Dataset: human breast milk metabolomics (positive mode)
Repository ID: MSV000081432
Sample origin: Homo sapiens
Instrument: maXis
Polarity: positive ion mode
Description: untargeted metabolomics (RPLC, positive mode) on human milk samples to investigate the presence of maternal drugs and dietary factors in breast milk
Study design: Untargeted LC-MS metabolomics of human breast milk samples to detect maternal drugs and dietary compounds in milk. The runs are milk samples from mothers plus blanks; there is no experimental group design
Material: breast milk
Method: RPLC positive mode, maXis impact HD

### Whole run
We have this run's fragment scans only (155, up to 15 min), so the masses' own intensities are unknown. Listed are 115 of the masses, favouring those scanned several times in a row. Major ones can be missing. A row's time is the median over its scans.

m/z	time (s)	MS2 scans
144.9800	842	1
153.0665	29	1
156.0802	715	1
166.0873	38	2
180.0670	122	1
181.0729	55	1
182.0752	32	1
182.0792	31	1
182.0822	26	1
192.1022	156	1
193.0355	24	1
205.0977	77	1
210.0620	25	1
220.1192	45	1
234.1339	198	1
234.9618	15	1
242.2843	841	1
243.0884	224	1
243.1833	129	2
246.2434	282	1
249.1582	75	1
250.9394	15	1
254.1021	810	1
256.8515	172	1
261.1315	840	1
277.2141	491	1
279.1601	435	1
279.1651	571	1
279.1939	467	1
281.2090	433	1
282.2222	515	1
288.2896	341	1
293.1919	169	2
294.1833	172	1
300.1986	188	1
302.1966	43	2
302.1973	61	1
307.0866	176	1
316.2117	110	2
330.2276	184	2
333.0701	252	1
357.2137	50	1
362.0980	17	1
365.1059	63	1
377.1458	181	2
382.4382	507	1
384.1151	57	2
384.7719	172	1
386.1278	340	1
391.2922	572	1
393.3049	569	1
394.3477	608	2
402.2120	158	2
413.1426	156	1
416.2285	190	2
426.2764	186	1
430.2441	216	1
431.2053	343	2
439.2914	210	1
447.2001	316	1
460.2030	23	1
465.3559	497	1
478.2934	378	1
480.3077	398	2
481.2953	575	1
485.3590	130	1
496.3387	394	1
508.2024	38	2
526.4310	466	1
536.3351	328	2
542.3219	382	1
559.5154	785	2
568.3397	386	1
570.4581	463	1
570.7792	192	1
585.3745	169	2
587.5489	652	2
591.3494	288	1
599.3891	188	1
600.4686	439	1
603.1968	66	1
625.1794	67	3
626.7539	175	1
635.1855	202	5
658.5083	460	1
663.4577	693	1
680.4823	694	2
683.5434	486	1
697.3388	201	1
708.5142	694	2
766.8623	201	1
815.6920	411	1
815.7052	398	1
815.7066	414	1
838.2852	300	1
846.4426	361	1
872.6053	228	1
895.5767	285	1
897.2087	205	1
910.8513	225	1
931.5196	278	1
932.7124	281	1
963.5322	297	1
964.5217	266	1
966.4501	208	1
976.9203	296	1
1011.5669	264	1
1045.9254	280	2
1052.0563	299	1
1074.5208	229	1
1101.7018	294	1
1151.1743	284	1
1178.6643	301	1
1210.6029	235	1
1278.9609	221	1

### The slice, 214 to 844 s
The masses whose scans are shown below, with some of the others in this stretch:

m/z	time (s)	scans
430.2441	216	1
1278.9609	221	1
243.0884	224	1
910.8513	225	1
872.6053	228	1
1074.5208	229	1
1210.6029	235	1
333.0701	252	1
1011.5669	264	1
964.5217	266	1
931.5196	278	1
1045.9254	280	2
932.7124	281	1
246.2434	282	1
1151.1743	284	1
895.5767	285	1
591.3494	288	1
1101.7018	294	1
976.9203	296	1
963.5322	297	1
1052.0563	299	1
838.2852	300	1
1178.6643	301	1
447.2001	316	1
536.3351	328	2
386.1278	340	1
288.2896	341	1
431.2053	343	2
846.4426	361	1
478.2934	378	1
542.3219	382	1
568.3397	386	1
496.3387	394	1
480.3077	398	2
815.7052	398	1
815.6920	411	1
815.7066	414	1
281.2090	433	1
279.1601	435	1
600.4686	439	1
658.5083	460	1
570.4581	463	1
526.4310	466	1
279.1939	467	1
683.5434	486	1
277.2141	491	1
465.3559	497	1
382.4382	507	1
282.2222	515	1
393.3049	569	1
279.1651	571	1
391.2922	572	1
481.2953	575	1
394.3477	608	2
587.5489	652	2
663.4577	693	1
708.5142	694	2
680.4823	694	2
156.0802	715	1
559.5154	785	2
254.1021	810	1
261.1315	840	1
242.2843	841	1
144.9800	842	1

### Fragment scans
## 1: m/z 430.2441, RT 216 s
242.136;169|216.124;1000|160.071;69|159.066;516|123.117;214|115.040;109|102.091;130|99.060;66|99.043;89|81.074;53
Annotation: Likely COC(=O)CCC(=O)OCCN1C(C)(C)CC(OC(=O)CCC(=O)OC)CC1(C)C (C21H35NO8, [M+H]+). (p = 0.74).
Ranked candidates for C21H35NO8 [M+H]+: 74% COC(=O)CCC(=O)OCCN1C(C)(C)CC(OC(=O)CCC(=O)OC)CC1(C)C; 26% something else
Annotated peaks: 216.124: C10H18NO4+; 159.066: C7H11O4+; 123.117: C9H15+; 115.040: C5H7O3+; 102.091: C5H12NO+; 99.043: C5H7O2+

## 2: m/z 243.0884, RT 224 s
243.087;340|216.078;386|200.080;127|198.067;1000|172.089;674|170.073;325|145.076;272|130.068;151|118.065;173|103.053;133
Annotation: [M+H]+ of C12H10N4O2: lumichrome, Cc1cc2nc3[nH]c(=O)[nH]c(=O)c3nc2cc1C. (p = 0.90). Likely class: Pteridines and derivatives.
Ranked candidates for C12H10N4O2 [M+H]+: 90% lumichrome, Cc1cc2nc3[nH]c(=O)[nH]c(=O)c3nc2cc1C; 10% something else
Annotated peaks: 243.087: C12H11N4O2+ precursor; 216.078: C11H10N3O2+ (loss of HCN); 198.067: C11H8N3O+ (loss of CH3NO); 170.073: C10H8N3+ (loss of C2H3NO2); 145.076: C9H9N2+ (loss of C3H2N2O2); 118.065: C8H8N+; 103.053: C8H7+

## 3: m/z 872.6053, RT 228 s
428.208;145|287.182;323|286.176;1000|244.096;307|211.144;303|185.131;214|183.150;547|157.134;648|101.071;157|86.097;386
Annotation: Low-mass fragments fit 101.071 C4H9N2O+, 86.097 C5H12N+. Formula: undetermined. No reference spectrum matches.

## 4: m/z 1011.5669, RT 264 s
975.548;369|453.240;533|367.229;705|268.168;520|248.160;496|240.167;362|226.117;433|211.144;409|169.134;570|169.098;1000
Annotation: Losses from the precursor: 2 H2O to 975.548. Formula: undetermined. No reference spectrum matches.

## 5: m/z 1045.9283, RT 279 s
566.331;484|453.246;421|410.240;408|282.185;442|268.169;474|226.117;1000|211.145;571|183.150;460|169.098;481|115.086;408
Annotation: Low-mass fragments fit 115.086 C5H11N2O+. Formula: undetermined. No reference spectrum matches.

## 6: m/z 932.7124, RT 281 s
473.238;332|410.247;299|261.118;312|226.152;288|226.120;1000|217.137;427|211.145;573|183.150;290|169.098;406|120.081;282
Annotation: Formula: undetermined. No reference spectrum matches.

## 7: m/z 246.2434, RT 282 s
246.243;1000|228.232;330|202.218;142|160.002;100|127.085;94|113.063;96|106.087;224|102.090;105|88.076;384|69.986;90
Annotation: Ion C14H32NO2+, likely [M+H]+ of C14H31NO2; structure open.

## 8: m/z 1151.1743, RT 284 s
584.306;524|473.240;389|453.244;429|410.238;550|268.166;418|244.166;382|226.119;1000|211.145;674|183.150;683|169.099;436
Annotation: Formula: undetermined. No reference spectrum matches.

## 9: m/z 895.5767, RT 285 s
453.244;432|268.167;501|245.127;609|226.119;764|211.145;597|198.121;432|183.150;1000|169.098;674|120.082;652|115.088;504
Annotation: Low-mass fragments fit 115.088 C5H11N2O+. Formula: undetermined. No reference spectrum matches.

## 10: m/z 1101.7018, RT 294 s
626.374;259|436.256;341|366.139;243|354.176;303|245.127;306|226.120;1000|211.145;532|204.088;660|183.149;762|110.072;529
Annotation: Formula: undetermined. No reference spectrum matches.

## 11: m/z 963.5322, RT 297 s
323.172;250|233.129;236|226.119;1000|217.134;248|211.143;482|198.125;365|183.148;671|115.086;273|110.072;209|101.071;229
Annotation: Low-mass fragments fit 115.086 C5H11N2O+, 101.071 C4H9N2O+. Formula: undetermined. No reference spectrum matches.

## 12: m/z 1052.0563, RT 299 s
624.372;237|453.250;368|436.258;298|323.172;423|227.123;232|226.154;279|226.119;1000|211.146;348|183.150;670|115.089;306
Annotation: Formula: undetermined. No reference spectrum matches.

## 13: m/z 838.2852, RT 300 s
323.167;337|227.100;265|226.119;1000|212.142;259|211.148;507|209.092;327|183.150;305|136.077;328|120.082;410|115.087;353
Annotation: Low-mass fragments fit 120.082 C8H10N+, 115.087 C5H11N2O+. Formula: undetermined. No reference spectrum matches.

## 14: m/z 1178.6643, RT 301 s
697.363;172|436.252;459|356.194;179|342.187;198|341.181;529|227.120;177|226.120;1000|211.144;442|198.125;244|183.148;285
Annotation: Formula: undetermined. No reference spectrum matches.

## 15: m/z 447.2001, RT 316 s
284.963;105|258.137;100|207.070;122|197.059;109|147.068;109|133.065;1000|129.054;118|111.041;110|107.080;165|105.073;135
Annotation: [M+Na]+ of C22H32O8; a weak lead is Didrovaltrate, CC(=O)OC1CC2C(COC(=O)CC(C)C)=COC(OC(=O)CC(C)C)C2C12CO2 or something close to it. (p = 0.58).
Ranked candidates for C22H32O8 [M+Na]+: 38% Didrovaltrate, CC(=O)OC1CC2C(COC(=O)CC(C)C)=COC(OC(=O)CC(C)C)C2C12CO2; 62% something else
Annotated peaks: 133.065: C9H9O+; 111.041: C4H8NaO2+

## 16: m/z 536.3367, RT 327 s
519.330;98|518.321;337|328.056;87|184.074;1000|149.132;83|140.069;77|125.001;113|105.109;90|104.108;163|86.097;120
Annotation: Ion C26H51NO8P+, likely [M+H]+ of C26H50NO8P; structure open. This scan alone may not settle the call. (p = 0.86).
Annotated peaks: 518.321: C26H49NO7P+ (loss of H2O); 184.074: C5H15NO4P+; 149.132: C11H17+; 125.001: C2H6O4P+; 104.108: C5H14NO+; 86.097: C5H12N+

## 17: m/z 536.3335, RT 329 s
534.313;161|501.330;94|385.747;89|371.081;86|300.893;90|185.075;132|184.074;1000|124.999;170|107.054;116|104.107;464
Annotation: Ion formula C26H51NO8P+; adduct and structure open. (p = 0.93). Likely class: Glycerophospholipids.
Annotated peaks: 184.074: C5H15NO4P+; 124.999: C2H6O4P+; 104.107: C5H14NO+

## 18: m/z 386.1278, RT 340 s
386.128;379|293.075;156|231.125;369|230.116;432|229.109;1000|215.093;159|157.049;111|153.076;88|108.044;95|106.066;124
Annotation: Ion C18H20N5O3S+, likely [M+H]+ of C18H19N5O3S; structure open. This scan alone may not settle the call. (p = 0.82).
Ranked candidates for C18H19N5O3S [M+H]+: 8% COc1ccc(C)c(Nc2nccnc2NS(=O)(=O)c2cccc(N)c2)c1; 4% Nc1ccc(S(=O)(=O)Nc2nc3ccccc3nc2N2CCOCC2)cc1; 88% something else
Annotated peaks: 386.128: C18H20N5O3S+ precursor; 293.075: C17H13N2OS+ (loss of CH7N3O2); 231.125: C12H15N4O+; 229.109: C12H13N4O+; 215.093: C11H11N4O+; 153.076: C6H9N4O+; 108.044: C6H6NO+; 106.066: C7H8N+

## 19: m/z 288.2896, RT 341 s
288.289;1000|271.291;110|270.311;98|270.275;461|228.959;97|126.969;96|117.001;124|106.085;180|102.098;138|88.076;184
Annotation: Ion formula probably C17H38NO2+.

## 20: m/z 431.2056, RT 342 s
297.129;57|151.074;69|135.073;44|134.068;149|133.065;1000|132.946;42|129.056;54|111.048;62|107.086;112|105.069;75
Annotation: Ion formula probably C24H31O7+. This scan alone may not settle the call. (p = 0.70).
Annotated peaks: 297.129: C22H17O+; 133.065: C9H9O+; 129.056: C6H9O3+; 107.086: C8H11+; 105.069: C8H9+

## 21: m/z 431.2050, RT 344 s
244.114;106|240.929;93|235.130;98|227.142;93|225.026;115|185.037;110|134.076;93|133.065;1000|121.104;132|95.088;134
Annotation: Ion formula probably C24H31O7+. This scan alone may not settle the call. (p = 0.77).
Annotated peaks: 227.142: C16H19O+; 133.065: C9H9O+

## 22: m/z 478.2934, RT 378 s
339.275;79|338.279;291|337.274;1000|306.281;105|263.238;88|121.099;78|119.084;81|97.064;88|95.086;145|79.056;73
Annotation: lysophosphatidylethanolamine; LPE 18:2; C23H44NO7P; [M+H]+.
Annotated peaks: 337.274: C21H37O3+; 306.281: C20H36NO+; 263.238: C18H31O+; 119.084: C9H11+; 97.064: C6H9O+; 95.086: C7H11+

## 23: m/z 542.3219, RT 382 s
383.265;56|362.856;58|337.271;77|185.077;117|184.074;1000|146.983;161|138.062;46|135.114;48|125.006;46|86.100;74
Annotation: Tentatively the lipid LPC 20:5 (C28H48NO7P, [M+H]+). (p = 0.59).
Annotated peaks: 337.271: C21H37O3+

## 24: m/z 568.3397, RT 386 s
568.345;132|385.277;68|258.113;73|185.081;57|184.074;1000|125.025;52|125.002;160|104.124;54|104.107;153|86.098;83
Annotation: Lipid: LPC 22:6 (C30H50NO7P, [M+H]+).
Annotated peaks: 568.345: C30H51NO7P+ precursor; 185.081: C9H13O4+; 184.074: C5H15NO4P+; 125.025: C6H5O3+; 125.002: C2H6O4P+; 104.107: C5H14NO+; 86.098: C5H12N+

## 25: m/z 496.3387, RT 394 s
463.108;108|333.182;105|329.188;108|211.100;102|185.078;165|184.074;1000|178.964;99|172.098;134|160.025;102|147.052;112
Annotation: Level 3: LPC 16:0 | C24H50NO7P | [M+H]+. Branching and the place of the chain on the backbone are not determined.
Annotated peaks: 184.074: C5H15NO4P+; 172.098: C8H14NO3+

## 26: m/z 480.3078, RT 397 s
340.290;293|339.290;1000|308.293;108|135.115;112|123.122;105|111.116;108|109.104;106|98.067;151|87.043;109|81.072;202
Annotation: LPE 18:1, C23H46NO7P, [M+H]+; lysophosphatidylethanolamine by its class-specific fragments. Double-bond position and branching are not determined.
Annotated peaks: 339.290: C21H39O3+; 308.293: C20H38NO+; 111.116: C8H15+; 87.043: C4H7O2+; 81.072: C6H9+

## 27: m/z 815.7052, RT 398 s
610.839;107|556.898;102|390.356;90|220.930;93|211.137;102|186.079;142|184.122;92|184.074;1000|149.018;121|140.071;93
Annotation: SM 42:1;O2, C47H95N2O6P, [M+H]+; sphingomyelin by its class-specific fragments.
Annotated peaks: 184.074: C5H15NO4P+; 140.071: C7H10NO2+

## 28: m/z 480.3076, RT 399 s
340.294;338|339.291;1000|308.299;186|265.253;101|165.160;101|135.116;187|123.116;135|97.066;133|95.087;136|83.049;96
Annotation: lysophosphatidylethanolamine; LPE 18:1; C23H46NO7P; [M+H]+.
Annotated peaks: 339.291: C21H39O3+; 265.253: C18H33O+; 135.116: C10H15+; 123.116: C9H15+; 97.066: C6H9O+; 95.087: C7H11+; 83.049: C5H7O+

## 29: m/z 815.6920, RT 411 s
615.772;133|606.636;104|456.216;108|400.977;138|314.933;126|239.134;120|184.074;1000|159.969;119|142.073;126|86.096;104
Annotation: Tentatively the lipid SM 42:1;O2 (C47H95N2O6P, [M+H]+). This scan alone may not settle the call. (p = 0.53).
Annotated peaks: 86.096: C5H12N+

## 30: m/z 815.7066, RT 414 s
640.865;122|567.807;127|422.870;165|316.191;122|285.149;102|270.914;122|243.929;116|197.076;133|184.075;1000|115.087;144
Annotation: Ion C47H96N2O6P+, likely [M+H]+ of C47H95N2O6P; structure open. This scan alone may not settle the call. (p = 0.70).
Annotated peaks: 115.087: C5H11N2O+

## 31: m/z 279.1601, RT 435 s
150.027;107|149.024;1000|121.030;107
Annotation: [M+H]+ of C16H22O4; a weak lead is Dibutyl phthalate, CCCCOC(=O)c1ccccc1C(=O)OCCCC or something close to it. (p = 0.51). Likely class: Benzene and substituted derivatives.
Annotated peaks: 149.024: C8H5O3+; 121.030: C7H5O2+

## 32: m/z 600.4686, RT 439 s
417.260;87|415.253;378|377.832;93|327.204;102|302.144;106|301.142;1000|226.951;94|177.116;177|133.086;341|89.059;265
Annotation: Ion formula C30H66NO10+; adduct and structure open. (p = 1.00). Likely class: Organooxygen compounds.
Annotated peaks: 415.253: C18H39O10+; 327.204: C14H31O8+; 133.086: C6H13O3+; 89.059: C4H9O2+

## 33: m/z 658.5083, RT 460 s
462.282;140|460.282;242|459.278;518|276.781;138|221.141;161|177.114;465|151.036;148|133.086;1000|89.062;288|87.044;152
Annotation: Ion formula probably C33H72NO11+. This scan alone may not settle the call. (p = 0.72).
Ranked candidates for C33H68O11 [M+NH4]+: 24% C13-Alcohol-10-ethoxylate, CCCCCCCCCCCCCOCCOCCOCCOCCOCCOCCOCCOCCOCCOCCO; 76% something else
Annotated peaks: 459.278: C20H43O11+; 177.114: C8H17O4+; 133.086: C6H13O3+; 87.044: C4H7O2+

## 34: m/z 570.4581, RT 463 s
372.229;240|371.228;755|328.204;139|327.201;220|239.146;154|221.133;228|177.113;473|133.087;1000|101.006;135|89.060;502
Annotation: Ion C29H64NO9+, likely [M+NH4]+ of C29H60O9; structure open. (p = 0.82). Likely class: Organooxygen compounds. This scan alone may not settle the call.
Ranked candidates for C29H60O9 [M+NH4]+: 22% CCCCCCCCCCCC(C)OCCOCCOCCOCCOCCOCCOCCOCCO; 15% CCCCCCCCCCCCCOCCOCCOCCOCCOCCOCCOCCOCCO; 63% something else
Annotated peaks: 371.228: C16H35O9+; 327.201: C14H31O8+; 221.133: C17H17+; 177.113: C8H17O4+; 133.087: C6H13O3+; 89.060: C4H9O2+

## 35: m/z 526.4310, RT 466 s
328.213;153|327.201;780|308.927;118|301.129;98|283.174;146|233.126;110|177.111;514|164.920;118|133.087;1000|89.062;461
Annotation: Ion C27H60NO8+, likely [M+NH4]+ of C27H56O8; structure open. (p = 0.90). Likely class: Organooxygen compounds. This scan alone may not settle the call.
Ranked candidates for C27H56O8 [M+NH4]+: 15% CCCCCCCCCCCCCOCCOCCOCCOCCOCCOCCOCCO; 8% CCCCCCCCCCCC(C)OCCOCCOCCOCCOCCOCCOCCO (in silico); 77% something else
Annotated peaks: 327.201: C14H31O8+; 283.174: C12H27O7+

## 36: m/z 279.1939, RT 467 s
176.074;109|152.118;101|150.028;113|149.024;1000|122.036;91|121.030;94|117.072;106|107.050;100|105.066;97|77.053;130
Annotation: Ranked ion formulas (unconfirmed): C17H27O3+ 0.16. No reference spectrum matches.

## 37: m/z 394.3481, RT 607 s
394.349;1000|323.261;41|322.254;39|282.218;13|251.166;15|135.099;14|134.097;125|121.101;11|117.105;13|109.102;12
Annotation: [M+H]+ of C28H43N; a weak lead is DODPA, CC(C)(C)CC(C)(C)c1ccc(Nc2ccc(C(C)(C)CC(C)(C)C)cc2)cc1 or something close to it. (p = 0.56). Likely class: Benzene and substituted derivatives.
Ranked candidates for C28H43N [M+H]+: 46% DODPA, CC(C)(C)CC(C)(C)c1ccc(Nc2ccc(C(C)(C)CC(C)(C)C)cc2)cc1; 54% something else
Annotated peaks: 394.349: C28H44N+ precursor; 322.254: C23H32N+ (loss of C5H12); 134.097: C9H12N+; 121.101: C9H13+; 109.102: C8H13+

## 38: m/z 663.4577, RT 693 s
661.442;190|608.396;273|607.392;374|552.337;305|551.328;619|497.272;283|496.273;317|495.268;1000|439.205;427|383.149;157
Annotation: Ion C42H64O4P+, likely [M+H]+ of C42H63O4P; structure open. (p = 0.88).
Annotated peaks: 607.392: C38H56O4P+ (loss of C4H8); 551.328: C34H48O4P+; 495.268: C30H40O4P+; 439.205: C26H32O4P+

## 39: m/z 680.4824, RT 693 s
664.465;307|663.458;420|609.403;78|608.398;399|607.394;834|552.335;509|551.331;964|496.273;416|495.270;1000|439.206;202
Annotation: Elutes with scan 38, and together they fit one molecule, C42H63O4P, as [M+H]+ there and [M+NH4]+ here. Likely Tris(2,4-di-tert-butylphenyl)phosphate, CC(C)(C)c1ccc(OP(=O)(Oc2ccc(C(C)(C)C)cc2C(C)(C)C)Oc2ccc(C(C)(C)C)cc2C(C)(C)C)c(C(C)(C)C)c1 (C42H63O4P, [M+NH4]+). (p = 0.79). Likely class: Organic phosphoric acids and derivatives.
Ranked candidates for C42H63O4P [M+NH4]+: 79% Tris(2,4-di-tert-butylphenyl)phosphate, CC(C)(C)c1ccc(OP(=O)(Oc2ccc(C(C)(C)C)cc2C(C)(C)C)Oc2ccc(C(C)(C)C)cc2C(C)(C)C)c(C(C)(C)C)c1; 21% something else
Annotated peaks: 663.458: C42H64O4P+ (loss of NH3); 607.394: C38H56O4P+ (loss of C4H11N); 551.331: C34H48O4P+; 495.270: C30H40O4P+; 439.206: C26H32O4P+

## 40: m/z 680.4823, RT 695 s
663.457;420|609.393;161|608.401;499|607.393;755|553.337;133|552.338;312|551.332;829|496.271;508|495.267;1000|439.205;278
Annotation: Comes out with scan 38, and together they fit one molecule, C42H63O4P, as [M+H]+ there and [M+NH4]+ here. Likely Tris(2,4-di-tert-butylphenyl)phosphate, CC(C)(C)c1ccc(OP(=O)(Oc2ccc(C(C)(C)C)cc2C(C)(C)C)Oc2ccc(C(C)(C)C)cc2C(C)(C)C)c(C(C)(C)C)c1 (C42H63O4P, [M+NH4]+). (p = 0.78). Likely class: Organic phosphoric acids and derivatives.
Ranked candidates for C42H63O4P [M+NH4]+: 78% Tris(2,4-di-tert-butylphenyl)phosphate, CC(C)(C)c1ccc(OP(=O)(Oc2ccc(C(C)(C)C)cc2C(C)(C)C)Oc2ccc(C(C)(C)C)cc2C(C)(C)C)c(C(C)(C)C)c1; 22% something else
Annotated peaks: 663.457: C42H64O4P+ (loss of NH3); 607.393: C38H56O4P+ (loss of C4H11N); 551.332: C34H48O4P+; 495.267: C30H40O4P+; 439.205: C26H32O4P+

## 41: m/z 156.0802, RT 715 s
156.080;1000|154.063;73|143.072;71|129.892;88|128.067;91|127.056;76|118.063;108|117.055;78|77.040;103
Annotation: Ion formula probably C11H10N+.

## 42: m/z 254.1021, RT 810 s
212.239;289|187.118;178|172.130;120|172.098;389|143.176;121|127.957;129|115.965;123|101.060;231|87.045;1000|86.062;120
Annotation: Ion C10H17NNaO5+, likely [M+Na]+ of C10H17NO5; structure open. (p = 0.71). Likely class: Carboxylic acids and derivatives. This scan alone may not settle the call.
Ranked candidates for C10H17NO5 [M+Na]+: 32% 2-[acetyl(2-acetyloxyethyl)amino]ethyl acetate, CC(=O)OCCN(CCOC(C)=O)C(C)=O; 68% something else
Annotated peaks: 172.098: C8H14NO3+ (loss of C2H3NaO2); 101.060: C5H9O2+; 87.045: C4H7O2+; 86.062: C4H8NO+

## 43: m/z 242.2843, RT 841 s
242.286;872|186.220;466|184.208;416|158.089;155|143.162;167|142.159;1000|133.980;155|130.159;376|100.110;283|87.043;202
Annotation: Ion formula C16H36N+; adduct and structure open. (p = 0.99). Likely class: Organonitrogen compounds.
Annotated peaks: 242.286: C16H36N+ precursor; 184.208: C12H26N+ (loss of C4H10); 142.159: C9H20N+; 130.159: C8H20N+

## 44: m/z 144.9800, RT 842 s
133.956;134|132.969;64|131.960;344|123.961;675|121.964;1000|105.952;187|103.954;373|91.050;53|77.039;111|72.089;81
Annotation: Reads as inorganic or metal-containing ion. (p = 0.80)

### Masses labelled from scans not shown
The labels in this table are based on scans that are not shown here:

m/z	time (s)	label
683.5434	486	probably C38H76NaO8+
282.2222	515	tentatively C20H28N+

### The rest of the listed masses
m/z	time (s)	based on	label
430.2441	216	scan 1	likely COC(=O)CCC(=O)OCCN1C(C)(C)CC(OC(=O)CCC(=O)OC)CC1(C)C, C21H35NO8 [M+H]+, usually a lab contaminant
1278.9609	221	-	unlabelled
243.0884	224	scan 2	lumichrome, C12H10N4O2 [M+H]+
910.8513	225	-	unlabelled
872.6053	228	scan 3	unlabelled
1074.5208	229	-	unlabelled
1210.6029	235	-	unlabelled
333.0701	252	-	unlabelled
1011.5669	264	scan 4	unlabelled
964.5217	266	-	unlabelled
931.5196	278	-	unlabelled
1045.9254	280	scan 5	unlabelled
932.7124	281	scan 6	unlabelled
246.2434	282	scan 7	probably C14H31NO2 [M+H]+
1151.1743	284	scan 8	unlabelled
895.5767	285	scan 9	unlabelled
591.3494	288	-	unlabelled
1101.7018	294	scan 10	unlabelled
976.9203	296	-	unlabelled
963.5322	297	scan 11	unlabelled
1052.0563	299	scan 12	unlabelled
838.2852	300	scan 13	unlabelled
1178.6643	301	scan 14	unlabelled
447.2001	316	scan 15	tentatively Didrovaltrate or an isomer, C22H32O8 [M+Na]+
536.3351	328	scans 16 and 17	probably C26H50NO8P [M+H]+
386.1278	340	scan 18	probably C18H19N5O3S [M+H]+
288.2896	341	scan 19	tentatively C17H38NO2+
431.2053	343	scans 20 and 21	tentatively C24H31O7+
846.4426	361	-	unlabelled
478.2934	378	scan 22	LPE 18:2, C23H44NO7P [M+H]+
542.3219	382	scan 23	tentatively LPC 20:5, C28H48NO7P [M+H]+
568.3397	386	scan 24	LPC 22:6, C30H50NO7P [M+H]+
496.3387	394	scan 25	LPC 16:0, C24H50NO7P [M+H]+
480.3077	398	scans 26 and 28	LPE 18:1, C23H46NO7P [M+H]+
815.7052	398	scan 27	SM 42:1;O2, C47H95N2O6P [M+H]+
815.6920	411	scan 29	tentatively SM 42:1;O2, C47H95N2O6P [M+H]+
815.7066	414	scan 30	probably C47H95N2O6P [M+H]+
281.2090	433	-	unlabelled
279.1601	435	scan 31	tentatively Dibutyl phthalate or an isomer, C16H22O4 [M+H]+, usually a lab contaminant
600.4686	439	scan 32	C30H66NO10+
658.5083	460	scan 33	tentatively C33H72NO11+
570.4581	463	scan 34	probably C29H60O9 [M+NH4]+
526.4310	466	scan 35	probably C27H56O8 [M+NH4]+
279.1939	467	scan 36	unlabelled
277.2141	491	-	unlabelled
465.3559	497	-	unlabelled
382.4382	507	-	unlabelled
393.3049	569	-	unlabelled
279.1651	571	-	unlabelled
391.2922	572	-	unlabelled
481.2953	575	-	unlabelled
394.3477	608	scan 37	tentatively DODPA or an isomer, C28H43N [M+H]+, usually a lab contaminant
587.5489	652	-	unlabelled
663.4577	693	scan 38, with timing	probably [M+H]+ of the molecule that gives 680.4823 (likely Tris(2,4-di-tert-butylphenyl)phosphate), usually a lab contaminant
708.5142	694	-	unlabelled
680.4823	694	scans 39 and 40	likely Tris(2,4-di-tert-butylphenyl)phosphate, C42H63O4P [M+NH4]+, usually a lab contaminant
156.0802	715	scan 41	tentatively C11H10N+
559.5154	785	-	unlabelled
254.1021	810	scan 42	probably C10H17NO5 [M+Na]+
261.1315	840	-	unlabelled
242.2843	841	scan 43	C16H36N+
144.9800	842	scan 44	probably an inorganic or metal-containing ion

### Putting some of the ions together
- At 694 s, 2 masses probably come from one molecule, likely Tris(2,4-di-tert-butylphenyl)phosphate (C42H63O4P), usually a lab contaminant: 680.4823 [M+NH4]+ and 663.4577 [M+H]+.